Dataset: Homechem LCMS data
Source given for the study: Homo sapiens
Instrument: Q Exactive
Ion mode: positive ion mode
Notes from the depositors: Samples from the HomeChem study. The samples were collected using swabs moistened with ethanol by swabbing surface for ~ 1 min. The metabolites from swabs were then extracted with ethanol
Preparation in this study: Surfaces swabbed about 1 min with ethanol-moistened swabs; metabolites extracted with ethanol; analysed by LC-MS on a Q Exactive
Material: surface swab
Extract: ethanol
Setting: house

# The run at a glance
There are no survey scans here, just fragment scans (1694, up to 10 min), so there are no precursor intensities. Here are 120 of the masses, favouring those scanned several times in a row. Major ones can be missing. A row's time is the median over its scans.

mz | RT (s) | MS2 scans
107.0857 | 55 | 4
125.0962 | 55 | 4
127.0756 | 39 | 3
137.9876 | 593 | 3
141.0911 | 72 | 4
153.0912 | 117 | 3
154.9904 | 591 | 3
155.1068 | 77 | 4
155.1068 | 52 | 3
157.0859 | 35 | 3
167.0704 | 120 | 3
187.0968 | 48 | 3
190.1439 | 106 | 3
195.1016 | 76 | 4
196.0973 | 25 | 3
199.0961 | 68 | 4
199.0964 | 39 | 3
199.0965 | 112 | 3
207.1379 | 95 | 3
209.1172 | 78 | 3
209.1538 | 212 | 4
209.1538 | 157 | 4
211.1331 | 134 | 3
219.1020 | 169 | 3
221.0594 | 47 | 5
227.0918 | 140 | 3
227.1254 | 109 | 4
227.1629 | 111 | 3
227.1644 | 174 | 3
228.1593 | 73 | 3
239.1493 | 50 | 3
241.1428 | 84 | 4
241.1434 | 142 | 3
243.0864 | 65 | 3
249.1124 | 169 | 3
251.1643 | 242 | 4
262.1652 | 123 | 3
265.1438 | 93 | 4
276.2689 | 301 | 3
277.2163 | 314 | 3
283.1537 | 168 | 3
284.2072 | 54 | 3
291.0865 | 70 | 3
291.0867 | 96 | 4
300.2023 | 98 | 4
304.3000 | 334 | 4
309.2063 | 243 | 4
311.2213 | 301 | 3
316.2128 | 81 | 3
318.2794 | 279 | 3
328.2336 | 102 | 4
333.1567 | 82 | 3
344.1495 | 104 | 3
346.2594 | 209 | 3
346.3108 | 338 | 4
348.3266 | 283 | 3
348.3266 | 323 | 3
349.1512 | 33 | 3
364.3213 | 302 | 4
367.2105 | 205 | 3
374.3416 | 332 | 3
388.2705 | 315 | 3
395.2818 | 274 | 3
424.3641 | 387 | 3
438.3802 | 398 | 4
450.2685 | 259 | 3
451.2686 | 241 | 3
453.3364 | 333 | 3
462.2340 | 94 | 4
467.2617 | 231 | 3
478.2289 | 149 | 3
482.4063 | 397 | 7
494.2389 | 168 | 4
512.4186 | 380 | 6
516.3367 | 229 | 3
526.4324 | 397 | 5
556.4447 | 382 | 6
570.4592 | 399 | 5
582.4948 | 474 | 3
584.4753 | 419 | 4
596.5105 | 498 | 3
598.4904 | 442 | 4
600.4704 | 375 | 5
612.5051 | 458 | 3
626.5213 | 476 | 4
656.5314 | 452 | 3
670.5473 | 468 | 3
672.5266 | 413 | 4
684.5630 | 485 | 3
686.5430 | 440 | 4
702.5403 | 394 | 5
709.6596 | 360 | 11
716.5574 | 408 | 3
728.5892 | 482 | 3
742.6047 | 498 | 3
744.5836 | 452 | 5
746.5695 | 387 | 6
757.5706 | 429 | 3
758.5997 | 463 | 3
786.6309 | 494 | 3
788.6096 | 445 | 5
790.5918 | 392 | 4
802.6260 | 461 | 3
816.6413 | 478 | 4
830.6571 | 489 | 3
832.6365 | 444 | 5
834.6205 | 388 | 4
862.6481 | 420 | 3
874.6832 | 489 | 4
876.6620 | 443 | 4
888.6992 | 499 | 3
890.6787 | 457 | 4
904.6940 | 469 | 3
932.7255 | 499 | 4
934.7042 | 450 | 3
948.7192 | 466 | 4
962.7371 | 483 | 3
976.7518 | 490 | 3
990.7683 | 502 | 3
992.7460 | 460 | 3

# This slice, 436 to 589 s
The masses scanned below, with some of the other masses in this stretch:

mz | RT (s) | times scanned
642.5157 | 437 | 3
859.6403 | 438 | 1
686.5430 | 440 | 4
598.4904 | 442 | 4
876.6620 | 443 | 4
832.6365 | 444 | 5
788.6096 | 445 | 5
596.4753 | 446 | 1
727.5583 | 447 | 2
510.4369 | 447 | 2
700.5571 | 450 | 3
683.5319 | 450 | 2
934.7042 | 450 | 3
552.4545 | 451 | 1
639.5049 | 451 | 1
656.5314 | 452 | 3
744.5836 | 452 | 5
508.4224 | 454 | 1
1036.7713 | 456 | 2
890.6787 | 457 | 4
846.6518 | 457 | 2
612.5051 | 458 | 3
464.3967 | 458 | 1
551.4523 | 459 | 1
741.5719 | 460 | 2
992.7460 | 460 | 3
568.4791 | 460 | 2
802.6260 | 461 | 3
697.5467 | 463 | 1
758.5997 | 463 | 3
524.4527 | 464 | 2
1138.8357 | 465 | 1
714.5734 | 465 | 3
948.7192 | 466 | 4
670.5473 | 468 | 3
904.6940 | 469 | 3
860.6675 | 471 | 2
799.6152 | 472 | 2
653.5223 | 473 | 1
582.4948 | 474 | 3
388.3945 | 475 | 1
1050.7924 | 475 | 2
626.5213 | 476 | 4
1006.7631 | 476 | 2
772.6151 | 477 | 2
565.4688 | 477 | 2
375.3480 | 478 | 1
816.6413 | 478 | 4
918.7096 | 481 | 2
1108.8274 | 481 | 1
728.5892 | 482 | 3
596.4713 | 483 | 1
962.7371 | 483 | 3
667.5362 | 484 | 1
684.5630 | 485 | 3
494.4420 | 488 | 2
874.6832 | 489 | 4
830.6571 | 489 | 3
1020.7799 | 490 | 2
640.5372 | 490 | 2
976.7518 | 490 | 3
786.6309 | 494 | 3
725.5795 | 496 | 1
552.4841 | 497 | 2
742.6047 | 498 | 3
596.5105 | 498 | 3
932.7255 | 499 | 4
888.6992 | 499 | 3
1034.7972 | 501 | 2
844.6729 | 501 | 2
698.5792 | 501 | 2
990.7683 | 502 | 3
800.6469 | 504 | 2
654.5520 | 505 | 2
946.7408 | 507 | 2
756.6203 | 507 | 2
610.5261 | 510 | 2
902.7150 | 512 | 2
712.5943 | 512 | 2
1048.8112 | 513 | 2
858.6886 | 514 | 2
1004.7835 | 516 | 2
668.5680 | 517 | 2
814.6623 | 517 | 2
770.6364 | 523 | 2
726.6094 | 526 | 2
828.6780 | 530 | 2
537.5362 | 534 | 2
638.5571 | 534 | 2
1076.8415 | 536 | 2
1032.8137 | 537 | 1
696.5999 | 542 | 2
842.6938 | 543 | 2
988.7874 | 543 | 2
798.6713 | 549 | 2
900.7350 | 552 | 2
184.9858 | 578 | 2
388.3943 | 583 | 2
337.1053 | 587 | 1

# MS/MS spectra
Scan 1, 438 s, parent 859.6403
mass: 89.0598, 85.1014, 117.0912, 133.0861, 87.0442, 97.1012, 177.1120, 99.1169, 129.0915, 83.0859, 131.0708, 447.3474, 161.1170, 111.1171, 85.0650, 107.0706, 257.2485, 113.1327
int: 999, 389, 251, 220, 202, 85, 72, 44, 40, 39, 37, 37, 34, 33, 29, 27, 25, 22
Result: Best ion formula, uncertain: C44H91O15+. Another ion of the same compound would help confirm this. Estimated probability 0.62.
Peaks:
  85.1014 = C6H13+
  87.0442 = C4H7O2+
  89.0598 = C4H9O2+
  97.1012 = C7H13+
  99.1169 = C7H15+
  117.0912 = C6H13O2+
  129.0915 = C7H13O2+
  133.0861 = C6H13O3+
  177.1120 = C8H17O4+

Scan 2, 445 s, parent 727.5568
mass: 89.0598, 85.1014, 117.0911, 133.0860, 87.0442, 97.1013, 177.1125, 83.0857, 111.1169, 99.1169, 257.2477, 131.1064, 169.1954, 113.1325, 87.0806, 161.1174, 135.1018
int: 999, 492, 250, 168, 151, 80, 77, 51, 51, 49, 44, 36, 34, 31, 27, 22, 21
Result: C38H79O12+; most likely C38H78O12 as [M+H]+. No structure assigned. Estimated probability 0.92. Class: Organooxygen compounds.
Possible structures for C38H78O12 [M+H]+ (probability):
  CCCCCCCCCCCCOCCOCCOCCOCCOCCOCCOCCOCCOCCOCCOCCOCCCC 6%
  CCCCCCCCCCCCOCCOCCOCCOCC(C)OCC(C)OCC(C)OCC(C)OCCOCCOCCOCCO (in silico) 4%
  CCCCCCCCCCCCOCCOCC(C)OCC(C)OCC(C)OCC(C)OCCOCCOCCOCCOCCOCCO (in silico) 3%
  CCCCCCCCCCCCOCCOCCOCC(C)OCC(C)OCC(C)OCC(C)OCCOCCOCCOCCOCCO (in silico) 3%
  not listed 84%
Peaks:
  83.0857 = C6H11+
  85.1014 = C6H13+
  87.0442 = C4H7O2+
  89.0598 = C4H9O2+
  97.1013 = C7H13+
  99.1169 = C7H15+
  111.1169 = C8H15+
  117.0911 = C6H13O2+
  133.0860 = C6H13O3+
  177.1125 = C8H17O4+
  257.2477 = C16H33O2+

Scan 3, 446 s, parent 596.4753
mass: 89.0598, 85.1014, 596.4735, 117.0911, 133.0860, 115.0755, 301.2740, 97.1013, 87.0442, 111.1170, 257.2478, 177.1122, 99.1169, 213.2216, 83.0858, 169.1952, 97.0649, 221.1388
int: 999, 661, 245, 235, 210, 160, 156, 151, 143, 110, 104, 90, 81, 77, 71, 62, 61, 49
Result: [M+NH4]+ of C31H62O9; a weak lead is C=CCOCCOCCOCCOCCOCCOCCOCCOCCOCCCCCCCCCCCC or something close to it. Estimated probability 0.51.
Possible structures for C31H62O9 [M+NH4]+ (probability):
  C=CCOCCOCCOCCOCCOCCOCCOCCOCCOCCCCCCCCCCCC 33%
  CCCCCCCCCCCCOCCOCCOCCOCCOCCOCCOCCOC1CCCCO1 3%
  not listed 64%
Peaks:
  83.0858 = C6H11+
  85.1014 = C6H13+
  87.0442 = C4H7O2+
  97.0649 = C6H9O+
  97.1013 = C7H13+
  99.1169 = C7H15+
  111.1170 = C8H15+
  115.0755 = C6H11O2+
  117.0911 = C6H13O2+
  169.1952 = C12H25+
  213.2216 = C14H29O+
  257.2478 = C16H33O2+
  301.2740 = C18H37O3+
  596.4735 = C31H66NO9+ precursor

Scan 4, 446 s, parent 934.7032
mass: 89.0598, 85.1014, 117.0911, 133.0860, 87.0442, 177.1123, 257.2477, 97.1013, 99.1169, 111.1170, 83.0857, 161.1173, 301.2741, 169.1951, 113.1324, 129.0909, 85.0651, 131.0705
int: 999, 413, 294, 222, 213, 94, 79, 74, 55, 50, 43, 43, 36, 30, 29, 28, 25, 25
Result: C47H100NO16+; most likely C47H96O16 as [M+NH4]+. No structure assigned. Estimated probability 0.81.
Peaks:
  83.0857 = C6H11+
  85.1014 = C6H13+
  87.0442 = C4H7O2+
  89.0598 = C4H9O2+
  97.1013 = C7H13+
  99.1169 = C7H15+
  111.1170 = C8H15+
  117.0911 = C6H13O2+
  133.0860 = C6H13O3+
  161.1173 = C8H17O3+
  177.1123 = C8H17O4+
  257.2477 = C16H33O2+

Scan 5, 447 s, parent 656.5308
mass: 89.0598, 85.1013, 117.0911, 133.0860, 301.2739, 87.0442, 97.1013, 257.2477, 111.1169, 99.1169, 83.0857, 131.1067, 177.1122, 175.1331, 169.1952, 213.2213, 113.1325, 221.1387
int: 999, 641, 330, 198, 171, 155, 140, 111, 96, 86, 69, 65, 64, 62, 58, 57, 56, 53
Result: [M+NH4]+ of C34H70O10; a weak lead is CCCCCCCCCCCCCCCCOCCOCCOCCOCCOCCOCCOCCOCCOCCO or something close to it. Estimated probability 0.52. Class: Organooxygen compounds.
Peaks:
  83.0857 = C6H11+
  85.1013 = C6H13+
  87.0442 = C4H7O2+
  97.1013 = C7H13+
  99.1169 = C7H15+
  111.1169 = C8H15+
  113.1325 = C8H17+
  117.0911 = C6H13O2+
  131.1067 = C7H15O2+
  169.1952 = C12H25+
  175.1331 = C9H19O3+
  213.2213 = C14H29O+
  257.2477 = C16H33O2+
  301.2739 = C18H37O3+

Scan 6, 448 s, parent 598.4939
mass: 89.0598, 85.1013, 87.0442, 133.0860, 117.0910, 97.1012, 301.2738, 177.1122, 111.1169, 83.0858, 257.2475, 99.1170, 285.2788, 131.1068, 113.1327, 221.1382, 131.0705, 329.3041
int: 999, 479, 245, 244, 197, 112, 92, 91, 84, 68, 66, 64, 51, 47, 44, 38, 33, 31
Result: Low-mass fragments fit 133.0860 C6H13O3+, 117.0910 C6H13O2+, 111.1169 C8H15+, 99.1170 C7H15+, 97.1012 C7H13+, 89.0598 C4H9O2+, 87.0442 C4H7O2+, 85.1013 C6H13+, 83.0858 C6H11+. No formula scored well. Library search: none.

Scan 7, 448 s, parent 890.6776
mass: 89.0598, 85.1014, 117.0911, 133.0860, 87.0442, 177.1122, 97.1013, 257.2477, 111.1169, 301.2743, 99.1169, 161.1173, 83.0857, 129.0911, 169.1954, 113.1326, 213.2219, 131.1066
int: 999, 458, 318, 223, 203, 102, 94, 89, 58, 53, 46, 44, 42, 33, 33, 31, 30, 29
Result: [M+NH4]+ of C45H92O15; a weak lead is CCCCCCCCCCCCCCCCCOCCOCCOCCOCCOCCOCCOCCOCCOCCOCCOCCOCCOCCOCCO or something close to it. Estimated probability 0.52. Class: Organooxygen compounds.
Peaks:
  83.0857 = C6H11+
  85.1014 = C6H13+
  87.0442 = C4H7O2+
  89.0598 = C4H9O2+
  97.1013 = C7H13+
  99.1169 = C7H15+
  111.1169 = C8H15+
  117.0911 = C6H13O2+
  133.0860 = C6H13O3+
  161.1173 = C8H17O3+
  177.1122 = C8H17O4+
  257.2477 = C16H33O2+
  301.2743 = C18H37O3+

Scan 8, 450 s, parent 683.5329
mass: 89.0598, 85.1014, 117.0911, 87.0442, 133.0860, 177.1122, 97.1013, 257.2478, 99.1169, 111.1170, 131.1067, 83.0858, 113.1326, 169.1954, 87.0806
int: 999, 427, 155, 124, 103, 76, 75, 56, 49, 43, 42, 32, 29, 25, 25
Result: The ion is C36H75O11+. Estimated probability 0.96.
Peaks:
  85.1014 = C6H13+
  87.0442 = C4H7O2+
  89.0598 = C4H9O2+
  97.1013 = C7H13+
  99.1169 = C7H15+
  111.1170 = C8H15+
  117.0911 = C6H13O2+
  131.1067 = C7H15O2+
  133.0860 = C6H13O3+
  177.1122 = C8H17O4+
  257.2478 = C16H33O2+

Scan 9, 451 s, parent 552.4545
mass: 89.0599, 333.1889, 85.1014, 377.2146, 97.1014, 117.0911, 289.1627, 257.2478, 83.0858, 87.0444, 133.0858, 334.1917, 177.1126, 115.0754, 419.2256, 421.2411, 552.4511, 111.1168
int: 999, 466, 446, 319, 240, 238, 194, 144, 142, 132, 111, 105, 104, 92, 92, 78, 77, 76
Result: Best ion formula, uncertain: C30H63O8+. What was isolated is the M+1 isotope of that ion. Estimated probability 0.51.

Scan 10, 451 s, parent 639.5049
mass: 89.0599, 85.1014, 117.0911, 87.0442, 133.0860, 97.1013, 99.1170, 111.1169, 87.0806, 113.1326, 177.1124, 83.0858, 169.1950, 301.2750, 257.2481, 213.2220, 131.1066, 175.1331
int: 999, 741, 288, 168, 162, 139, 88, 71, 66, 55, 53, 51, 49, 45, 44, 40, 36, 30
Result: Appears at about the same time as scan 5, and the two masses fit one molecule, C34H70O10, as [M+NH4]+ there and [M+H]+ here. [M+H]+ of C34H70O10; a weak lead is CCCCCCCCCCCCCCCCOCCOCCOCCOCCOCCOCCOCCOCCOCCO or something close to it. Estimated probability 0.51.
Peaks:
  83.0858 = C6H11+
  85.1014 = C6H13+
  87.0442 = C4H7O2+
  87.0806 = C5H11O+
  97.1013 = C7H13+
  99.1170 = C7H15+
  111.1169 = C8H15+
  113.1326 = C8H17+
  117.0911 = C6H13O2+
  169.1950 = C12H25+
  257.2481 = C16H33O2+
  301.2750 = C18H37O3+

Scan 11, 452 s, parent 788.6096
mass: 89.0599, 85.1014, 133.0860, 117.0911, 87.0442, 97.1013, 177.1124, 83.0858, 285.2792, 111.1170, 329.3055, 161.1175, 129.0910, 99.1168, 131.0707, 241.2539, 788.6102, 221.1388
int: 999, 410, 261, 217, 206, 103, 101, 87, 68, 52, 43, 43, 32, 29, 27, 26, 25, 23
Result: [M+NH4]+ of C40H82O13; a weak lead is CCCCCCCCCCCCCCCCOCCOCCOCCOCCOCCOCCOCCOCCOCCOCCOCCOCCO or something close to it. Estimated probability 0.52. Class: Organooxygen compounds.
Possible structures for C40H82O13 [M+NH4]+ (probability):
  CCCCCCCCCCCCCCCCOCCOCCOCCOCCOCCOCCOCCOCCOCCOCCOCCOCCO 38%
  CCCCCCCCC(CCCCCC)COCCOCCOCCOCCOCCOCCOCCOCCOCCOCCOCCOCCO 5%
  CCCCCCCCCCCCC(CC)COCCOCCOCCOCCOCCOCCOCCOCCOCCOCCOCCOCCO 4%
  not listed 53%
Peaks:
  83.0858 = C6H11+
  85.1014 = C6H13+
  87.0442 = C4H7O2+
  89.0599 = C4H9O2+
  97.1013 = C7H13+
  111.1170 = C8H15+
  117.0911 = C6H13O2+
  133.0860 = C6H13O3+
  161.1175 = C8H17O3+
  177.1124 = C8H17O4+
  285.2792 = C18H37O2+
  329.3055 = C20H41O3+
  788.6102 = C40H86NO13+ precursor

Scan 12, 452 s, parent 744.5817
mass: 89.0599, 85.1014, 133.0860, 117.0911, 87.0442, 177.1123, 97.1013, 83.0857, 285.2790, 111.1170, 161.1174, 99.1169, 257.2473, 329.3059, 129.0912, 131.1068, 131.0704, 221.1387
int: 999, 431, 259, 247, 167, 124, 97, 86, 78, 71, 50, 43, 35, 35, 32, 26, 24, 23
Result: [M+NH4]+ of C38H78O12; a weak lead is CCCCCCCCCCCCCCCCOCCOCCOCCOCCOCCOCCOCCOCCOCCOCCOCCO or something close to it. Estimated probability 0.52. Class: Organooxygen compounds.
Peaks:
  83.0857 = C6H11+
  85.1014 = C6H13+
  87.0442 = C4H7O2+
  89.0599 = C4H9O2+
  97.1013 = C7H13+
  99.1169 = C7H15+
  111.1170 = C8H15+
  117.0911 = C6H13O2+
  133.0860 = C6H13O3+
  161.1174 = C8H17O3+
  177.1123 = C8H17O4+
  285.2790 = C18H37O2+

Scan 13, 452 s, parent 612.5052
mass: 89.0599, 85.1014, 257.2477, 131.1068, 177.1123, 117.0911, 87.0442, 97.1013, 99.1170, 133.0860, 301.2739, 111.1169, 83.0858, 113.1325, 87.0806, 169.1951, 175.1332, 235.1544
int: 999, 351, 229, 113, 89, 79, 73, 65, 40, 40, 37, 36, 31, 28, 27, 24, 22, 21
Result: [M+NH4]+ of C32H66O9; a weak lead is CCCCCCCCCCCCCCCCOCCOCCOCCOCCOCCOCCOCCOCCO or something close to it. Estimated probability 0.52. Class: Organooxygen compounds.
Peaks:
  85.1014 = C6H13+
  87.0442 = C4H7O2+
  97.1013 = C7H13+
  99.1170 = C7H15+
  117.0911 = C6H13O2+
  131.1068 = C7H15O2+
  257.2477 = C16H33O2+

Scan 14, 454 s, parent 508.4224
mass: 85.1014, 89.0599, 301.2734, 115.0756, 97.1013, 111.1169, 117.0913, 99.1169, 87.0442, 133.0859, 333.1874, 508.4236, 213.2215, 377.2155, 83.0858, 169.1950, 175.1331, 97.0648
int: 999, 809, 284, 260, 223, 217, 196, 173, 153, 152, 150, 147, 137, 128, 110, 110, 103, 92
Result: Tentative formulas, best first: C27H58NO7+ 0.54. If right, neutral C27H54O7, [M+NH4]+. Under C27H58NO7+: fragments: 301.2734 C18H37O3+, 213.2215 C14H29O+, 175.1331 C9H19O3+, 169.1950 C12H25+, 117.0913 C6H13O2+, 115.0756 C6H11O2+, 111.1169 C8H15+, 99.1169 C7H15+, 97.1013 C7H13+, 97.0648 C6H9O+, 87.0442 C4H7O2+, 85.1014 C6H13+, 83.0858 C6H11+. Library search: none.

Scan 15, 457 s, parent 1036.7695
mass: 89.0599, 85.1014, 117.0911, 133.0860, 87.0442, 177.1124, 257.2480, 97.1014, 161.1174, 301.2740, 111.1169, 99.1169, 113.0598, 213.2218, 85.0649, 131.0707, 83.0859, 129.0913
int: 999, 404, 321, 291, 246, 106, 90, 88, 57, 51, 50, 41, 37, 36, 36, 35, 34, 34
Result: C52H110NO18+; most likely C52H106O18 as [M+NH4]+. No structure assigned. Estimated probability 0.82.
Possible structures for C52H106O18 [M+NH4]+ (probability):
  CCCCCCCCCCCCCCCCCCOCCOCCOCCOCCOCCOCCOCCOCCOCCOCCOCCOCCOCCOCCOCCOCCOCCO 48%
  not listed 52%
Peaks:
  85.1014 = C6H13+
  87.0442 = C4H7O2+
  89.0599 = C4H9O2+
  97.1014 = C7H13+
  99.1169 = C7H15+
  111.1169 = C8H15+
  117.0911 = C6H13O2+
  133.0860 = C6H13O3+
  161.1174 = C8H17O3+
  177.1124 = C8H17O4+
  257.2480 = C16H33O2+
  301.2740 = C18H37O3+

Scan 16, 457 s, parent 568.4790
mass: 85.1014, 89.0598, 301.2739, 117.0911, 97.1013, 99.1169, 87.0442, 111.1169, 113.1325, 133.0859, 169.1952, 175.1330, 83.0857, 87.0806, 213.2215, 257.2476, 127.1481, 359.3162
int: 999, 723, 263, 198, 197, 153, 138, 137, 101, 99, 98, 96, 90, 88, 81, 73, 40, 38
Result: [M+NH4]+ of C30H62O8; a weak lead is CCCCCCCCCCCCOCC(C)OCC(C)OCC(C)OCC(C)OCCOCCOCCO or something close to it. Estimated probability 0.52. Class: Organooxygen compounds.
Peaks:
  83.0857 = C6H11+
  85.1014 = C6H13+
  87.0442 = C4H7O2+
  87.0806 = C5H11O+
  97.1013 = C7H13+
  99.1169 = C7H15+
  111.1169 = C8H15+
  113.1325 = C8H17+
  117.0911 = C6H13O2+
  127.1481 = C9H19+
  169.1952 = C12H25+
  175.1330 = C9H19O3+
  213.2215 = C14H29O+
  257.2476 = C16H33O2+
  301.2739 = C18H37O3+

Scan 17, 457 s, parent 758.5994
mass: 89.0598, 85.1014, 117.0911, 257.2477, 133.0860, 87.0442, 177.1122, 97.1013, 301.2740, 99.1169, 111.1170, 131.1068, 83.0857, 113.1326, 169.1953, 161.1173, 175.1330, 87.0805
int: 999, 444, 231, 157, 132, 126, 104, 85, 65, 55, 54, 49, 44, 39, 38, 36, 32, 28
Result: [M+NH4]+ of C39H80O12; a weak lead is CCCCCCCCCCCCCCCCCOCCOCCOCCOCCOCCOCCOCCOCCOCCOCCOCCO or something close to it. Estimated probability 0.52.
Peaks:
  83.0857 = C6H11+
  85.1014 = C6H13+
  87.0442 = C4H7O2+
  89.0598 = C4H9O2+
  97.1013 = C7H13+
  99.1169 = C7H15+
  111.1170 = C8H15+
  117.0911 = C6H13O2+
  131.1068 = C7H15O2+
  133.0860 = C6H13O3+
  177.1122 = C8H17O4+
  257.2477 = C16H33O2+
  301.2740 = C18H37O3+

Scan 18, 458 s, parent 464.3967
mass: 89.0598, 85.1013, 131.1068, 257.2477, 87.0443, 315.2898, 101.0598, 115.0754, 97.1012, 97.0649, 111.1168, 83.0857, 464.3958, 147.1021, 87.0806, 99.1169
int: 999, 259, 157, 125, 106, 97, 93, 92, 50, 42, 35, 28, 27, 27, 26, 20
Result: Best ion formula, uncertain: C25H54NO6+. Estimated probability 0.85.
Peaks:
  85.1013 = C6H13+
  87.0443 = C4H7O2+
  97.0649 = C6H9O+
  97.1012 = C7H13+
  101.0598 = C5H9O2+
  115.0754 = C6H11O2+
  131.1068 = C7H15O2+
  257.2477 = C16H33O2+
  315.2898 = C19H39O3+ (C6H15NO3 lost)
  464.3958 = C25H54NO6+ precursor

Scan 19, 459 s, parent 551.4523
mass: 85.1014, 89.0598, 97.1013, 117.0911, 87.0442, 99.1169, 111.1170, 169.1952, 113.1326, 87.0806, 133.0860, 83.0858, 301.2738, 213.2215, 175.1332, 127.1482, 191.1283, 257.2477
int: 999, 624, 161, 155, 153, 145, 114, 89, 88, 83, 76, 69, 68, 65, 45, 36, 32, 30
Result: Elutes with scan 16, and the two masses fit one molecule, C30H62O8, as [M+NH4]+ there and [M+H]+ here. That would make the ion C30H63O8+.
Peaks:
  83.0858 = C6H11+
  85.1014 = C6H13+
  87.0442 = C4H7O2+
  87.0806 = C5H11O+
  97.1013 = C7H13+
  99.1169 = C7H15+
  111.1170 = C8H15+
  113.1326 = C8H17+
  117.0911 = C6H13O2+
  169.1952 = C12H25+
  175.1332 = C9H19O3+
  213.2215 = C14H29O+
  301.2738 = C18H37O3+

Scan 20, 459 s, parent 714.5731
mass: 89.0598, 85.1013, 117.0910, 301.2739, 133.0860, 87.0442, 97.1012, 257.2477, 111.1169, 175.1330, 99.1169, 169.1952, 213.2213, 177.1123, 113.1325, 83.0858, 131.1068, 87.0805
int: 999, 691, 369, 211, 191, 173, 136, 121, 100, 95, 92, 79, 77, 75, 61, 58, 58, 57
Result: [M+NH4]+ of C37H76O11; a weak lead is CCCCCCCCCCCCCCCCCOCCOCCOCCOCCOCCOCCOCCOCCOCCOCCO or something close to it. Estimated probability 0.52. Class: Organooxygen compounds.
Peaks:
  83.0858 = C6H11+
  85.1013 = C6H13+
  87.0442 = C4H7O2+
  87.0805 = C5H11O+
  97.1012 = C7H13+
  99.1169 = C7H15+
  111.1169 = C8H15+
  113.1325 = C8H17+
  117.0910 = C6H13O2+
  131.1068 = C7H15O2+
  169.1952 = C12H25+
  175.1330 = C9H19O3+
  213.2213 = C14H29O+
  257.2477 = C16H33O2+
  301.2739 = C18H37O3+

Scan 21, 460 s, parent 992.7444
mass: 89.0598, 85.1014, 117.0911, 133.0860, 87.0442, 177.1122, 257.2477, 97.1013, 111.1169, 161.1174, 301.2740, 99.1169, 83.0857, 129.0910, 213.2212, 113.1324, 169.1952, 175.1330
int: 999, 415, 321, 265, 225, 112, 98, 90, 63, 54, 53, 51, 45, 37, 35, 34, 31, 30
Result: [M+NH4]+ of C50H102O17; a weak lead is CCCCCCCCCCCCCCCCCCOCCOCCOCCOCCOCCOCCOCCOCCOCCOCCOCCOCCOCCOCCOCCOCCO or something close to it. Estimated probability 0.51.
Peaks:
  83.0857 = C6H11+
  85.1014 = C6H13+
  87.0442 = C4H7O2+
  89.0598 = C4H9O2+
  97.1013 = C7H13+
  99.1169 = C7H15+
  111.1169 = C8H15+
  117.0911 = C6H13O2+
  133.0860 = C6H13O3+
  161.1174 = C8H17O3+
  177.1122 = C8H17O4+
  257.2477 = C16H33O2+
  301.2740 = C18H37O3+

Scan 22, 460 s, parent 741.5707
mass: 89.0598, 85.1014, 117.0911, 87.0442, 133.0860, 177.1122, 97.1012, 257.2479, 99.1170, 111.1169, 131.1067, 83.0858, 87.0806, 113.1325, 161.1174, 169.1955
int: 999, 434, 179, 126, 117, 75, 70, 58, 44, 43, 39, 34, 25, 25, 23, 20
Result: Comes out with scan 17, and the two masses fit one molecule, C39H80O12, as [M+NH4]+ there and [M+H]+ here. The ion is then C39H81O12+.
Possible structures for C39H80O12 [M+H]+ (probability):
  CCCCCCCCCCCCOCCOCCOCCOCCOCCOCCOCCOCCOCCOCCOCCOCC(C)CC 15%
  CCCCCCCCCCCCOCCOCCOCCOCCOCCOCCOCCOCCOCCOCCOCCOCCCCC 12%
  CCCCCCCCCCCCOCC(C)OCC(C)OCC(C)OCC(C)OCC(C)OCCOCCOCCOCCOCCOCCO 5%
  not listed 68%
Peaks:
  85.1014 = C6H13+
  87.0442 = C4H7O2+
  89.0598 = C4H9O2+
  97.1012 = C7H13+
  99.1170 = C7H15+
  111.1169 = C8H15+
  117.0911 = C6H13O2+
  133.0860 = C6H13O3+
  177.1122 = C8H17O4+
  257.2479 = C16H33O2+

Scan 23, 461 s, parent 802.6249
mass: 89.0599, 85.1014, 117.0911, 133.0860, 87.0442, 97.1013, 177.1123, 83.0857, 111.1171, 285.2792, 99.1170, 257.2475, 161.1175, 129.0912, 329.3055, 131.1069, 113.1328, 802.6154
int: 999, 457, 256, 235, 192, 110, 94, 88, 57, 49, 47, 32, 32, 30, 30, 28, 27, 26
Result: [M+NH4]+ of C41H84O13; a weak lead is CCCCCCCCCCCCCCCCCOCCOCCOCCOCCOCCOCCOCCOCCOCCOCCOCCOCCO or something close to it. Estimated probability 0.52. Class: Organooxygen compounds.
Peaks:
  83.0857 = C6H11+
  85.1014 = C6H13+
  87.0442 = C4H7O2+
  89.0599 = C4H9O2+
  97.1013 = C7H13+
  99.1170 = C7H15+
  111.1171 = C8H15+
  117.0911 = C6H13O2+
  133.0860 = C6H13O3+
  177.1123 = C8H17O4+
  285.2792 = C18H37O2+

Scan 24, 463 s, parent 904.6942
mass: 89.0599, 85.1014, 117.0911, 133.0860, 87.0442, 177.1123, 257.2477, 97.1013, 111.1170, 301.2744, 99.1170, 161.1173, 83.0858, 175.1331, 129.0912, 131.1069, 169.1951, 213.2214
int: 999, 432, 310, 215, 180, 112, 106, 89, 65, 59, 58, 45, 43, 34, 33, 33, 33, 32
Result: C46H98NO15+; most likely C46H94O15 as [M+NH4]+. No structure assigned. Estimated probability 0.86. Class: Organooxygen compounds.
Possible structures for C46H94O15 [M+NH4]+ (probability):
  CCCCCCCCCCCCCCCCCCOCCOCCOCCOCCOCCOCCOCCOCCOCCOCCOCCOCCOCCOCCO 48%
  not listed 52%
Peaks:
  83.0858 = C6H11+
  85.1014 = C6H13+
  87.0442 = C4H7O2+
  89.0599 = C4H9O2+
  97.1013 = C7H13+
  99.1170 = C7H15+
  111.1170 = C8H15+
  117.0911 = C6H13O2+
  133.0860 = C6H13O3+
  161.1173 = C8H17O3+
  177.1123 = C8H17O4+
  257.2477 = C16H33O2+
  301.2744 = C18H37O3+

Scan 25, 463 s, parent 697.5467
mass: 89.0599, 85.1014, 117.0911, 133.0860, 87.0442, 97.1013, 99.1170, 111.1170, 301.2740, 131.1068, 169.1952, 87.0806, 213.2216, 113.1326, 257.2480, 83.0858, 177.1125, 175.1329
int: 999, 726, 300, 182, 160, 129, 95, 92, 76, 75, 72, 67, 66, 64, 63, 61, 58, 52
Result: Elutes with scan 20, and the two masses fit one molecule, C37H76O11, as [M+NH4]+ there and [M+H]+ here. [M+H]+ of C37H76O11; a weak lead is CCCCCCCCCCCCCCCCCOCCOCCOCCOCCOCCOCCOCCOCCOCCOCCO or something close to it. Estimated probability 0.51.
Peaks:
  83.0858 = C6H11+
  85.1014 = C6H13+
  87.0442 = C4H7O2+
  87.0806 = C5H11O+
  97.1013 = C7H13+
  99.1170 = C7H15+
  111.1170 = C8H15+
  113.1326 = C8H17+
  117.0911 = C6H13O2+
  131.1068 = C7H15O2+
  169.1952 = C12H25+
  175.1329 = C9H19O3+
  213.2216 = C14H29O+
  257.2480 = C16H33O2+
  301.2740 = C18H37O3+

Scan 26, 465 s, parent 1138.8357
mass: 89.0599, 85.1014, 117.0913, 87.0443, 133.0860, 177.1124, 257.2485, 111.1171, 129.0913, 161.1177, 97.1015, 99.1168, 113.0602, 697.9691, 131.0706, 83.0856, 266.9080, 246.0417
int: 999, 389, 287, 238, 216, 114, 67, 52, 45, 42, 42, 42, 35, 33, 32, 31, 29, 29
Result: Low-mass fragments fit 133.0860 C6H13O3+, 117.0913 C6H13O2+, 111.1171 C8H15+, 89.0599 C4H9O2+, 87.0443 C4H7O2+, 85.1014 C6H13+. No formula scored well. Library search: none.

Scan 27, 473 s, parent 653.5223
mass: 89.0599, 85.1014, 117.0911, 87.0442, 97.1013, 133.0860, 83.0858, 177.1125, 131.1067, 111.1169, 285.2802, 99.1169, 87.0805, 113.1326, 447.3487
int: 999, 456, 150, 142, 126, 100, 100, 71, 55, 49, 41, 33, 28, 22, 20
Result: Best ion formula, uncertain: C35H73O10+. Estimated probability 0.68. Class: Organooxygen compounds.
Peaks:
  83.0858 = C6H11+
  85.1014 = C6H13+
  87.0442 = C4H7O2+
  97.1013 = C7H13+
  111.1169 = C8H15+
  117.0911 = C6H13O2+
  131.1067 = C7H15O2+

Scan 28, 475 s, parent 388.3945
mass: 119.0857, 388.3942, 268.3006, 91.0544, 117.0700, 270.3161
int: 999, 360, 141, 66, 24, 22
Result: The ion is C27H50N+. Estimated probability 1.00. Class: Benzene and substituted derivatives.
Peaks:
  91.0544 = C7H7+
  119.0857 = C9H11+
  268.3006 = C18H38N+ (C9H12 lost)
  388.3942 = C27H50N+ precursor

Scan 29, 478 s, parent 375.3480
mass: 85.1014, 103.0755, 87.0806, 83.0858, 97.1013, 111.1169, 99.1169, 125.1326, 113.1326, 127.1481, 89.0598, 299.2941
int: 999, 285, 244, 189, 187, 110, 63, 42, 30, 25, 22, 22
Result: C22H47O4+; most likely C22H46O4 as [M+H]+. No structure assigned. Estimated probability 0.97.
Possible structures for C22H46O4 [M+H]+ (probability):
  2-[2-(2-hexadecoxyethoxy)ethoxy]ethanol, CCCCCCCCCCCCCCCCOCCOCCOCCO 8%
  CCCCCCCCCCCCCOCC(C)OCC(C)OCC(C)O (in silico) 5%
  not listed 87%
Peaks:
  83.0858 = C6H11+
  85.1014 = C6H13+
  87.0806 = C5H11O+
  97.1013 = C7H13+
  99.1169 = C7H15+
  103.0755 = C5H11O2+
  111.1169 = C8H15+
  125.1326 = C9H17+

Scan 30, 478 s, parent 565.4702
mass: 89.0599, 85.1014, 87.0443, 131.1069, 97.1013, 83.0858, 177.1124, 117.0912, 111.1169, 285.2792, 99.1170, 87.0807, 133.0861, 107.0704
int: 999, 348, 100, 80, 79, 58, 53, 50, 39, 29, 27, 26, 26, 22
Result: The ion is C31H65O8+. Estimated probability 0.99. Class: Organooxygen compounds.
Peaks:
  83.0858 = C6H11+
  85.1014 = C6H13+
  87.0443 = C4H7O2+
  97.1013 = C7H13+
  117.0912 = C6H13O2+
  131.1069 = C7H15O2+

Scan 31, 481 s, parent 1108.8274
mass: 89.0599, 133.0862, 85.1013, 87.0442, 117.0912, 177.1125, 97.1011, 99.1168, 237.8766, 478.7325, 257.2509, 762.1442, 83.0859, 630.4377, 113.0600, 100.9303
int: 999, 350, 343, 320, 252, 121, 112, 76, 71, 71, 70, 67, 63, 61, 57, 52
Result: Low-mass fragments fit 133.0862 C6H13O3+, 117.0912 C6H13O2+, 113.0600 C6H9O2+, 99.1168 C7H15+, 97.1011 C7H13+, 89.0599 C4H9O2+, 87.0442 C4H7O2+, 85.1013 C6H13+, 83.0859 C6H11+. No formula scored well. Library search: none.

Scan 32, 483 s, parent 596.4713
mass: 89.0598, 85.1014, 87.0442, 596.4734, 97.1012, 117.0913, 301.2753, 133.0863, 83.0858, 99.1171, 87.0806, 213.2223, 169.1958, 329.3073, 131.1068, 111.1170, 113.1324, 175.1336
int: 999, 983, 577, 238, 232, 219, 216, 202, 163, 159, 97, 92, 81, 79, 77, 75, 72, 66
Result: [M+NH4]+ of C31H62O9; a weak lead is C=CCOCCOCCOCCOCCOCCOCCOCCOCCOCCCCCCCCCCCC or something close to it. Estimated probability 0.51.
Possible structures for C31H62O9 [M+NH4]+ (probability):
  C=CCOCCOCCOCCOCCOCCOCCOCCOCCOCCCCCCCCCCCC 30%
  CCCCCCCCCCCCOCCOCCOCCOCCOCCOCCOCCOC1CCCCO1 3%
  not listed 67%
Peaks:
  83.0858 = C6H11+
  85.1014 = C6H13+
  87.0442 = C4H7O2+
  87.0806 = C5H11O+
  97.1012 = C7H13+
  99.1171 = C7H15+
  111.1170 = C8H15+
  113.1324 = C8H17+
  117.0913 = C6H13O2+
  131.1068 = C7H15O2+
  169.1958 = C12H25+
  175.1336 = C9H19O3+
  213.2223 = C14H29O+
  596.4734 = C31H66NO9+ precursor

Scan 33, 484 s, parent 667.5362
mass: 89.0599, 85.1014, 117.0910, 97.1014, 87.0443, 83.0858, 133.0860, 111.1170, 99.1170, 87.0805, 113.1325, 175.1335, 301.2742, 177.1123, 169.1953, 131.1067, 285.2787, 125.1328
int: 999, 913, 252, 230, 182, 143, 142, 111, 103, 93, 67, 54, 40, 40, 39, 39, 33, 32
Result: C36H75O10+; most likely C36H74O10 as [M+H]+. No structure assigned. Estimated probability 0.98. Class: Organooxygen compounds.
Possible structures for C36H74O10 [M+H]+ (probability):
  CCCCCCCCCCCCOCC(C)OCC(C)OCC(C)OCC(C)OCC(C)OCC(C)OCCOCCOCCO 7%
  CCCCCCCCCCCCOCCOCCOCCOCCOCCOCCOCCOCCOCCOCCCCCC 4%
  CCCCCCCCCCCCOCCOCCOCCOC(C)COC(C)COC(C)COC(C)COC(C)COC(C)CO 4%
  not listed 85%
Peaks:
  83.0858 = C6H11+
  85.1014 = C6H13+
  87.0443 = C4H7O2+
  87.0805 = C5H11O+
  97.1014 = C7H13+
  99.1170 = C7H15+
  111.1170 = C8H15+
  113.1325 = C8H17+
  117.0910 = C6H13O2+
  175.1335 = C9H19O3+
  301.2742 = C18H37O3+

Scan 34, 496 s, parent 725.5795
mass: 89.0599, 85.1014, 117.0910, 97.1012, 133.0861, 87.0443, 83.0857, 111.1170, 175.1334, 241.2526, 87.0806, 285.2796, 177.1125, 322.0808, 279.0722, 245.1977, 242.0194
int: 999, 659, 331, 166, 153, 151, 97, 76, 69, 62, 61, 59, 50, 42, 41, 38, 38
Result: Best ion formula, uncertain: C39H81O11+. Another ion of the same compound would help confirm this. Estimated probability 0.54.
Peaks:
  83.0857 = C6H11+
  85.1014 = C6H13+
  87.0443 = C4H7O2+
  87.0806 = C5H11O+
  97.1012 = C7H13+
  111.1170 = C8H15+
  117.0910 = C6H13O2+
  175.1334 = C9H19O3+
  241.2526 = C16H33O+
  285.2796 = C18H37O2+

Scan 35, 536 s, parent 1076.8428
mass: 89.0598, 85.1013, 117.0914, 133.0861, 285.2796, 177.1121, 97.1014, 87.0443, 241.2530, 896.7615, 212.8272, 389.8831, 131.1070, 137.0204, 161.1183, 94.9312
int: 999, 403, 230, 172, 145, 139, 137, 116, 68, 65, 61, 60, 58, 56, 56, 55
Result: C56H118NO17+; most likely C56H114O17 as [M+NH4]+. No structure assigned. Estimated probability 0.83.
Peaks:
  85.1013 = C6H13+
  87.0443 = C4H7O2+
  89.0598 = C4H9O2+
  97.1014 = C7H13+
  117.0914 = C6H13O2+
  131.1070 = C7H15O2+
  133.0861 = C6H13O3+
  161.1183 = C8H17O3+
  177.1121 = C8H17O4+
  241.2530 = C16H33O+
  285.2796 = C18H37O2+

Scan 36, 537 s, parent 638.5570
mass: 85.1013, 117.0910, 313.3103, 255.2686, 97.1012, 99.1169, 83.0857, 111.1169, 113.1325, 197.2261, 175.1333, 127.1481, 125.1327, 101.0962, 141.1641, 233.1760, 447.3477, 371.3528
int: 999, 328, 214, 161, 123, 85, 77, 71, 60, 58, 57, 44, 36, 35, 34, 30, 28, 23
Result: C35H76NO8+; most likely C35H72O8 as [M+NH4]+. No structure assigned. Estimated probability 0.83.
Possible structures for C35H72O8 [M+NH4]+ (probability):
  CCCCCCCCCCCCCCOCC(C)OCC(C)OCC(C)OCC(C)OCC(C)OCC(C)OCC(C)O (in silico) 18%
  not listed 82%
Peaks:
  83.0857 = C6H11+
  85.1013 = C6H13+
  97.1012 = C7H13+
  99.1169 = C7H15+
  111.1169 = C8H15+
  113.1325 = C8H17+
  117.0910 = C6H13O2+
  127.1481 = C9H19+
  175.1333 = C9H19O3+
  197.2261 = C14H29+
  255.2686 = C17H35O+
  313.3103 = C20H41O2+

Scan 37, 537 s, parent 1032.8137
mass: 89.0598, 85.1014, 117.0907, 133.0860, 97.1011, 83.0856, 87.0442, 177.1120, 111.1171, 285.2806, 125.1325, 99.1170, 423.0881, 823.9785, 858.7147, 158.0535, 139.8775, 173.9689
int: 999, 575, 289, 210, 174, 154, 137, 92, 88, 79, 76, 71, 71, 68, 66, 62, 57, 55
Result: Best ion formula, uncertain: C54H114NO16+. Estimated probability 0.58.
Peaks:
  83.0856 = C6H11+
  85.1014 = C6H13+
  87.0442 = C4H7O2+
  97.1011 = C7H13+
  99.1170 = C7H15+
  111.1171 = C8H15+
  117.0907 = C6H13O2+
  125.1325 = C9H17+

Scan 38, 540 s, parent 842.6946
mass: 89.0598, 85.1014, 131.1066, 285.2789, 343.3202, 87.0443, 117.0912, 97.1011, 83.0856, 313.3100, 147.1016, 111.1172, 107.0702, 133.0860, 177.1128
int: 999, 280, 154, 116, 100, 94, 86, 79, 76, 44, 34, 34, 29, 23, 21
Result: Best ion formula, uncertain: C45H96NO12+. Estimated probability 0.61.
Peaks:
  83.0856 = C6H11+
  85.1014 = C6H13+
  87.0443 = C4H7O2+
  97.1011 = C7H13+
  117.0912 = C6H13O2+
  131.1066 = C7H15O2+
  285.2789 = C18H37O2+
  313.3100 = C20H41O2+
  343.3202 = C21H43O3+

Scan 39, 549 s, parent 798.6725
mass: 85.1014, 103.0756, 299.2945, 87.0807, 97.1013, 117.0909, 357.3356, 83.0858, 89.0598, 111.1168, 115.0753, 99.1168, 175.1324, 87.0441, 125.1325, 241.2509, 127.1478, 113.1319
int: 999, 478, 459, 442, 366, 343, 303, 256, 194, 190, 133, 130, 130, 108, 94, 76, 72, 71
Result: Low-mass fragments fit 127.1478 C9H19+, 125.1325 C9H17+, 117.0909 C6H13O2+, 115.0753 C6H11O2+, 111.1168 C8H15+, 103.0756 C5H11O2+, 99.1168 C7H15+, 97.1013 C7H13+, 89.0598 C4H9O2+, 87.0807 C5H11O+, 87.0441 C4H7O2+, 85.1014 C6H13+, 83.0858 C6H11+. No formula scored well. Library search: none.

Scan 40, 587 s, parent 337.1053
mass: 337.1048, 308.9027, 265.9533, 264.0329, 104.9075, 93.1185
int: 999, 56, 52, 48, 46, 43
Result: Best ion formula, uncertain: C18H18NaO5+.

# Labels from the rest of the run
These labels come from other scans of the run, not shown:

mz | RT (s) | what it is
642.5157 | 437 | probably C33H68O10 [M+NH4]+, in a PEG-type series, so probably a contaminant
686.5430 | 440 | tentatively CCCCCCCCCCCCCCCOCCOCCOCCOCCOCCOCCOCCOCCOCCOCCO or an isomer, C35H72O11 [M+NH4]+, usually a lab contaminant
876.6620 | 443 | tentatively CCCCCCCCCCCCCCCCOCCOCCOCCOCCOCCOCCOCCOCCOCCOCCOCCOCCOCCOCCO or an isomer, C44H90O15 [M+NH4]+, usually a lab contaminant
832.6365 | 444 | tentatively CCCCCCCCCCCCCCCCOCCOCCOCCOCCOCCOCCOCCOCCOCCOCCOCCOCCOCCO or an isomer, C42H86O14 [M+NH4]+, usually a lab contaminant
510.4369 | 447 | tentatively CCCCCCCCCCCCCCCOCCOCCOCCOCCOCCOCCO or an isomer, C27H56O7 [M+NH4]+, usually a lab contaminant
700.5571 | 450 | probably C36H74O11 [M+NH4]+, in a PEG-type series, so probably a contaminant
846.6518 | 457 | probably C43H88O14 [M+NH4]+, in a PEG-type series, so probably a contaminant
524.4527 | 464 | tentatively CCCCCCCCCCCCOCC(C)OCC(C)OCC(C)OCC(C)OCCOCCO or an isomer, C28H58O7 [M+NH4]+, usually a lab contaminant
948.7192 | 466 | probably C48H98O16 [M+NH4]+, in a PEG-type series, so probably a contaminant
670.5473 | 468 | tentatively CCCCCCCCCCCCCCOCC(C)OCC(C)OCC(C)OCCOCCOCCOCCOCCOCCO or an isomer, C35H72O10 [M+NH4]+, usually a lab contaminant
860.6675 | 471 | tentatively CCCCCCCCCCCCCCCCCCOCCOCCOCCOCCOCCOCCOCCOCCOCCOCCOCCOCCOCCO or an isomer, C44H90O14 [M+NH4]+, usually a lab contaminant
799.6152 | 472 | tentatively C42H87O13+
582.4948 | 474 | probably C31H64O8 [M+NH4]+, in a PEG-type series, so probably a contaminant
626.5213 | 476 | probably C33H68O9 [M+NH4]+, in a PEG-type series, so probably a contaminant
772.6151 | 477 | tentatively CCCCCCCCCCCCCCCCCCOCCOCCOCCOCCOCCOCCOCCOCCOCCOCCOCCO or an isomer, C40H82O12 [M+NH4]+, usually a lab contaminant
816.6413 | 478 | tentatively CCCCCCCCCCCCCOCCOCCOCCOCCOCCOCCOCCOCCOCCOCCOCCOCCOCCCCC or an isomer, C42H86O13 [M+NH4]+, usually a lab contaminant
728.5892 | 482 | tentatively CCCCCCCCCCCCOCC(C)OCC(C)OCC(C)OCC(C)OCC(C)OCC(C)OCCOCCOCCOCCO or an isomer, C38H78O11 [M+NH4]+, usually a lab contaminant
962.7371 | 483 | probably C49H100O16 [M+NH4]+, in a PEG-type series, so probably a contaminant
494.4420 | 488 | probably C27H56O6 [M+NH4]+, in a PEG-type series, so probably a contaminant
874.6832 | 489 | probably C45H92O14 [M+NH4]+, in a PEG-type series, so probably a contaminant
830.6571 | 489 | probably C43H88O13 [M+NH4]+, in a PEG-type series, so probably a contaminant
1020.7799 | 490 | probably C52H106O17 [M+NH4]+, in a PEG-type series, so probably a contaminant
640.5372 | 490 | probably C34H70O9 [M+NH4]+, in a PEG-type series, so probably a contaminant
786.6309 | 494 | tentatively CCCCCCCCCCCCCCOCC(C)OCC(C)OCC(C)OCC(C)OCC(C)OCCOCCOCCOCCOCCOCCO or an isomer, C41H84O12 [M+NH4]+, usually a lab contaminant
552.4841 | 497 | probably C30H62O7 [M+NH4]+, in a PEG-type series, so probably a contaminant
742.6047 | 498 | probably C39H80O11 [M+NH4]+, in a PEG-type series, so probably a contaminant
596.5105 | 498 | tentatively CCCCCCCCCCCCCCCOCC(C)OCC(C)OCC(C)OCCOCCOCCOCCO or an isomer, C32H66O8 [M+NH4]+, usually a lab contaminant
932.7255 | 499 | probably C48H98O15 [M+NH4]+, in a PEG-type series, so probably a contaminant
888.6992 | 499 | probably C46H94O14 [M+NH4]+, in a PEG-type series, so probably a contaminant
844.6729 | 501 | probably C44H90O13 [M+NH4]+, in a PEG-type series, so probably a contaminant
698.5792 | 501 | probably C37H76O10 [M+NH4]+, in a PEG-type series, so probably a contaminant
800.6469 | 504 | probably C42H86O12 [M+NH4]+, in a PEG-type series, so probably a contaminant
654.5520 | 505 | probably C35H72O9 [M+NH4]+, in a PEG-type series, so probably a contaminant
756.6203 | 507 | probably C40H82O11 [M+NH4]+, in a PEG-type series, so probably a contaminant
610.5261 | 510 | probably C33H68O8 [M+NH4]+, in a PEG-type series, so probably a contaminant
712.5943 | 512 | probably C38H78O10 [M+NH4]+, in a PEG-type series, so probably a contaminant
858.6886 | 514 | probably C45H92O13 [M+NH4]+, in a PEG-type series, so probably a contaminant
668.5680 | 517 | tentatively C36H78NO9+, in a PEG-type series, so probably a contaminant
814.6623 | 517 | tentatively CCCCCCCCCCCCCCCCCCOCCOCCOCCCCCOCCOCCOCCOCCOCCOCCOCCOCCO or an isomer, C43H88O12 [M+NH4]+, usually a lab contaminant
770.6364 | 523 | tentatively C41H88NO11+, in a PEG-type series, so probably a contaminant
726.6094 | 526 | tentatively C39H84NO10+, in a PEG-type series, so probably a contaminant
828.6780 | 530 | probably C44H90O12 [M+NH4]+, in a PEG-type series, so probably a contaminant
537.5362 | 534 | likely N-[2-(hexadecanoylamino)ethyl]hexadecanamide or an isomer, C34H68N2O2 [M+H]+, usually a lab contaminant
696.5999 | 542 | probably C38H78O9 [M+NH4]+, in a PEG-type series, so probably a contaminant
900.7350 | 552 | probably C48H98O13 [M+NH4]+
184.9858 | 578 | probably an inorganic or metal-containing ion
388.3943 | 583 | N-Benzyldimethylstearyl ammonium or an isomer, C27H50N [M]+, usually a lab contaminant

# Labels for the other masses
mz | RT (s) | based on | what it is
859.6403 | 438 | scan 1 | tentatively C44H91O15+
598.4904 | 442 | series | probably an ethoxylated polymer, in a series with steps of C2H4O
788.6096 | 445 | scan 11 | tentatively CCCCCCCCCCCCCCCCOCCOCCOCCOCCOCCOCCOCCOCCOCCOCCOCCOCCO or an isomer, C40H82O13 [M+NH4]+, usually a lab contaminant
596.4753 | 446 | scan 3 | tentatively C=CCOCCOCCOCCOCCOCCOCCOCCOCCOCCCCCCCCCCCC or an isomer, C31H62O9 [M+NH4]+, usually a lab contaminant
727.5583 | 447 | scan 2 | probably C38H78O12 [M+H]+
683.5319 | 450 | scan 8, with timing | probably [M+H]+ of the molecule that gives 700.5571 (C36H74O11), in a PEG-type series, so probably a contaminant
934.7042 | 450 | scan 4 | probably C47H96O16 [M+NH4]+, in a PEG-type series, so probably a contaminant
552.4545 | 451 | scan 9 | perhaps an isotope peak of C30H63O8+
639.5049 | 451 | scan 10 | tentatively CCCCCCCCCCCCCCCCOCCOCCOCCOCCOCCOCCOCCOCCOCCO or an isomer, C34H70O10 [M+H]+, usually a lab contaminant
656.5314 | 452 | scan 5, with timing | probably [M+NH4]+ of the molecule that gives 639.5049 (tentatively CCCCCCCCCCCCCCCCOCCOCCOCCOCCOCCOCCOCCOCCOCCO or an isomer), usually a lab contaminant
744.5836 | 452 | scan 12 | tentatively CCCCCCCCCCCCCCCCOCCOCCOCCOCCOCCOCCOCCOCCOCCOCCOCCO or an isomer, C38H78O12 [M+NH4]+, usually a lab contaminant
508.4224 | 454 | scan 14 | no label
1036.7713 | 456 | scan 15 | probably C52H106O18 [M+NH4]+, in a PEG-type series, so probably a contaminant
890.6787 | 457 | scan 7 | tentatively CCCCCCCCCCCCCCCCCOCCOCCOCCOCCOCCOCCOCCOCCOCCOCCOCCOCCOCCOCCO or an isomer, C45H92O15 [M+NH4]+, usually a lab contaminant
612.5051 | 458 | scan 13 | tentatively CCCCCCCCCCCCCCCCOCCOCCOCCOCCOCCOCCOCCOCCO or an isomer, C32H66O9 [M+NH4]+, usually a lab contaminant
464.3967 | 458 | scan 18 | tentatively C25H54NO6+
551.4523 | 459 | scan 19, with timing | probably [M+H]+ of the molecule that gives 568.4791 (C30H62O8), usually a lab contaminant
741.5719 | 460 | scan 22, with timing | probably [M+H]+ of the molecule that gives 758.5997 (C39H80O12), usually a lab contaminant
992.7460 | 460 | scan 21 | tentatively CCCCCCCCCCCCCCCCCCOCCOCCOCCOCCOCCOCCOCCOCCOCCOCCOCCOCCOCCOCCOCCOCCO or an isomer, C50H102O17 [M+NH4]+, usually a lab contaminant
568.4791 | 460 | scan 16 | tentatively CCCCCCCCCCCCOCC(C)OCC(C)OCC(C)OCC(C)OCCOCCOCCO or an isomer, C30H62O8 [M+NH4]+, usually a lab contaminant
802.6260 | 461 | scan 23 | tentatively CCCCCCCCCCCCCCCCCOCCOCCOCCOCCOCCOCCOCCOCCOCCOCCOCCOCCO or an isomer, C41H84O13 [M+NH4]+, usually a lab contaminant
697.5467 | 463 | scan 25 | tentatively CCCCCCCCCCCCCCCCCOCCOCCOCCOCCOCCOCCOCCOCCOCCOCCO or an isomer, C37H76O11 [M+H]+, usually a lab contaminant
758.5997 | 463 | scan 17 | tentatively CCCCCCCCCCCCCCCCCOCCOCCOCCOCCOCCOCCOCCOCCOCCOCCOCCO or an isomer, C39H80O12 [M+NH4]+, usually a lab contaminant
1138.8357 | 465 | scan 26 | no label
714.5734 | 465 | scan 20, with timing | probably [M+NH4]+ of the molecule that gives 697.5467 (C37H76O11), usually a lab contaminant
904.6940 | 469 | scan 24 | probably C46H94O15 [M+NH4]+, in a PEG-type series, so probably a contaminant
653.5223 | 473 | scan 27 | tentatively C35H73O10+
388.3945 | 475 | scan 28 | C27H50N+
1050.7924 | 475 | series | probably an ethoxylated polymer, in a series with steps of C2H4O
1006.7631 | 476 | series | probably an ethoxylated polymer, in a series with steps of C2H4O
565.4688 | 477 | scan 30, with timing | probably [M+H]+ of the molecule that gives 582.4948 (C31H64O8), in a PEG-type series, so probably a contaminant
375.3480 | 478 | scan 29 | probably C22H46O4 [M+H]+
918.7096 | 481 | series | probably an ethoxylated polymer, in a series with steps of C2H4O
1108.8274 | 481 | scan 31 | no label
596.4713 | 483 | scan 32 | tentatively C=CCOCCOCCOCCOCCOCCOCCOCCOCCOCCCCCCCCCCCC or an isomer, C31H62O9 [M+NH4]+, usually a lab contaminant
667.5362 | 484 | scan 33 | probably C36H74O10 [M+H]+
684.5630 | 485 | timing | probably [M+NH4]+ of the molecule that gives 667.5362 (C36H74O10)
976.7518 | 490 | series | probably an ethoxylated polymer, in a series with steps of C2H4O
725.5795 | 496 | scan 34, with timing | probably [M+H]+ of the molecule that gives 742.6047 (C39H80O11), in a PEG-type series, so probably a contaminant
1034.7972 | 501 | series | probably an ethoxylated polymer, in a series with steps of C2H4O
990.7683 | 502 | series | probably an ethoxylated polymer, in a series with steps of C2H4O
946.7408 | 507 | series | probably an ethoxylated polymer, in a series with steps of C2H4O
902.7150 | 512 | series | probably an ethoxylated polymer, in a series with steps of C2H4O
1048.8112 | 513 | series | probably an ethoxylated polymer, in a series with steps of C2H4O
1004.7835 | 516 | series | probably an ethoxylated polymer, in a series with steps of C2H4O
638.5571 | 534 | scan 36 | probably C35H72O8 [M+NH4]+, in a PEG-type series, so probably a contaminant
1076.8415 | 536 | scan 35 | probably C56H114O17 [M+NH4]+
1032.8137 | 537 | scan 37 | tentatively C54H114NO16+
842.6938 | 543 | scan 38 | tentatively C45H96NO12+
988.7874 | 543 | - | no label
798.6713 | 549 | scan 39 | no label
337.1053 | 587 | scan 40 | tentatively C18H18NaO5+

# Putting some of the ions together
- At 450 s, 2 masses probably come from one molecule, C36H74O11, in a PEG-type series, so probably a contaminant: 700.5571 [M+NH4]+ and 683.5319 [M+H]+.
- At 451 s, 2 masses probably come from one molecule, tentatively CCCCCCCCCCCCCCCCOCCOCCOCCOCCOCCOCCOCCOCCOCCO or an isomer (C34H70O10), usually a lab contaminant: 639.5049 [M+H]+ and 656.5314 [M+NH4]+.
- At 460 s, 2 masses probably come from one molecule, tentatively CCCCCCCCCCCCOCC(C)OCC(C)OCC(C)OCC(C)OCCOCCOCCO or an isomer (C30H62O8), usually a lab contaminant: 568.4791 [M+NH4]+ and 551.4523 [M+H]+.
- At 463 s, 2 masses probably come from one molecule, tentatively CCCCCCCCCCCCCCCCCOCCOCCOCCOCCOCCOCCOCCOCCOCCOCCO or an isomer (C37H76O11), usually a lab contaminant: 697.5467 [M+H]+ and 714.5734 [M+NH4]+.
- At 463 s, 2 masses probably come from one molecule, tentatively CCCCCCCCCCCCCCCCCOCCOCCOCCOCCOCCOCCOCCOCCOCCOCCOCCO or an isomer (C39H80O12), usually a lab contaminant: 758.5997 [M+NH4]+ and 741.5719 [M+H]+.
- At 474 s, 2 masses probably come from one molecule, C31H64O8, in a PEG-type series, so probably a contaminant: 582.4948 [M+NH4]+ and 565.4688 [M+H]+.
- At 484 s, 2 masses probably come from one molecule, C36H74O10: 667.5362 [M+H]+ and 684.5630 [M+NH4]+.
- At 498 s, 2 masses probably come from one molecule, C39H80O11, in a PEG-type series, so probably a contaminant: 742.6047 [M+NH4]+ and 725.5795 [M+H]+.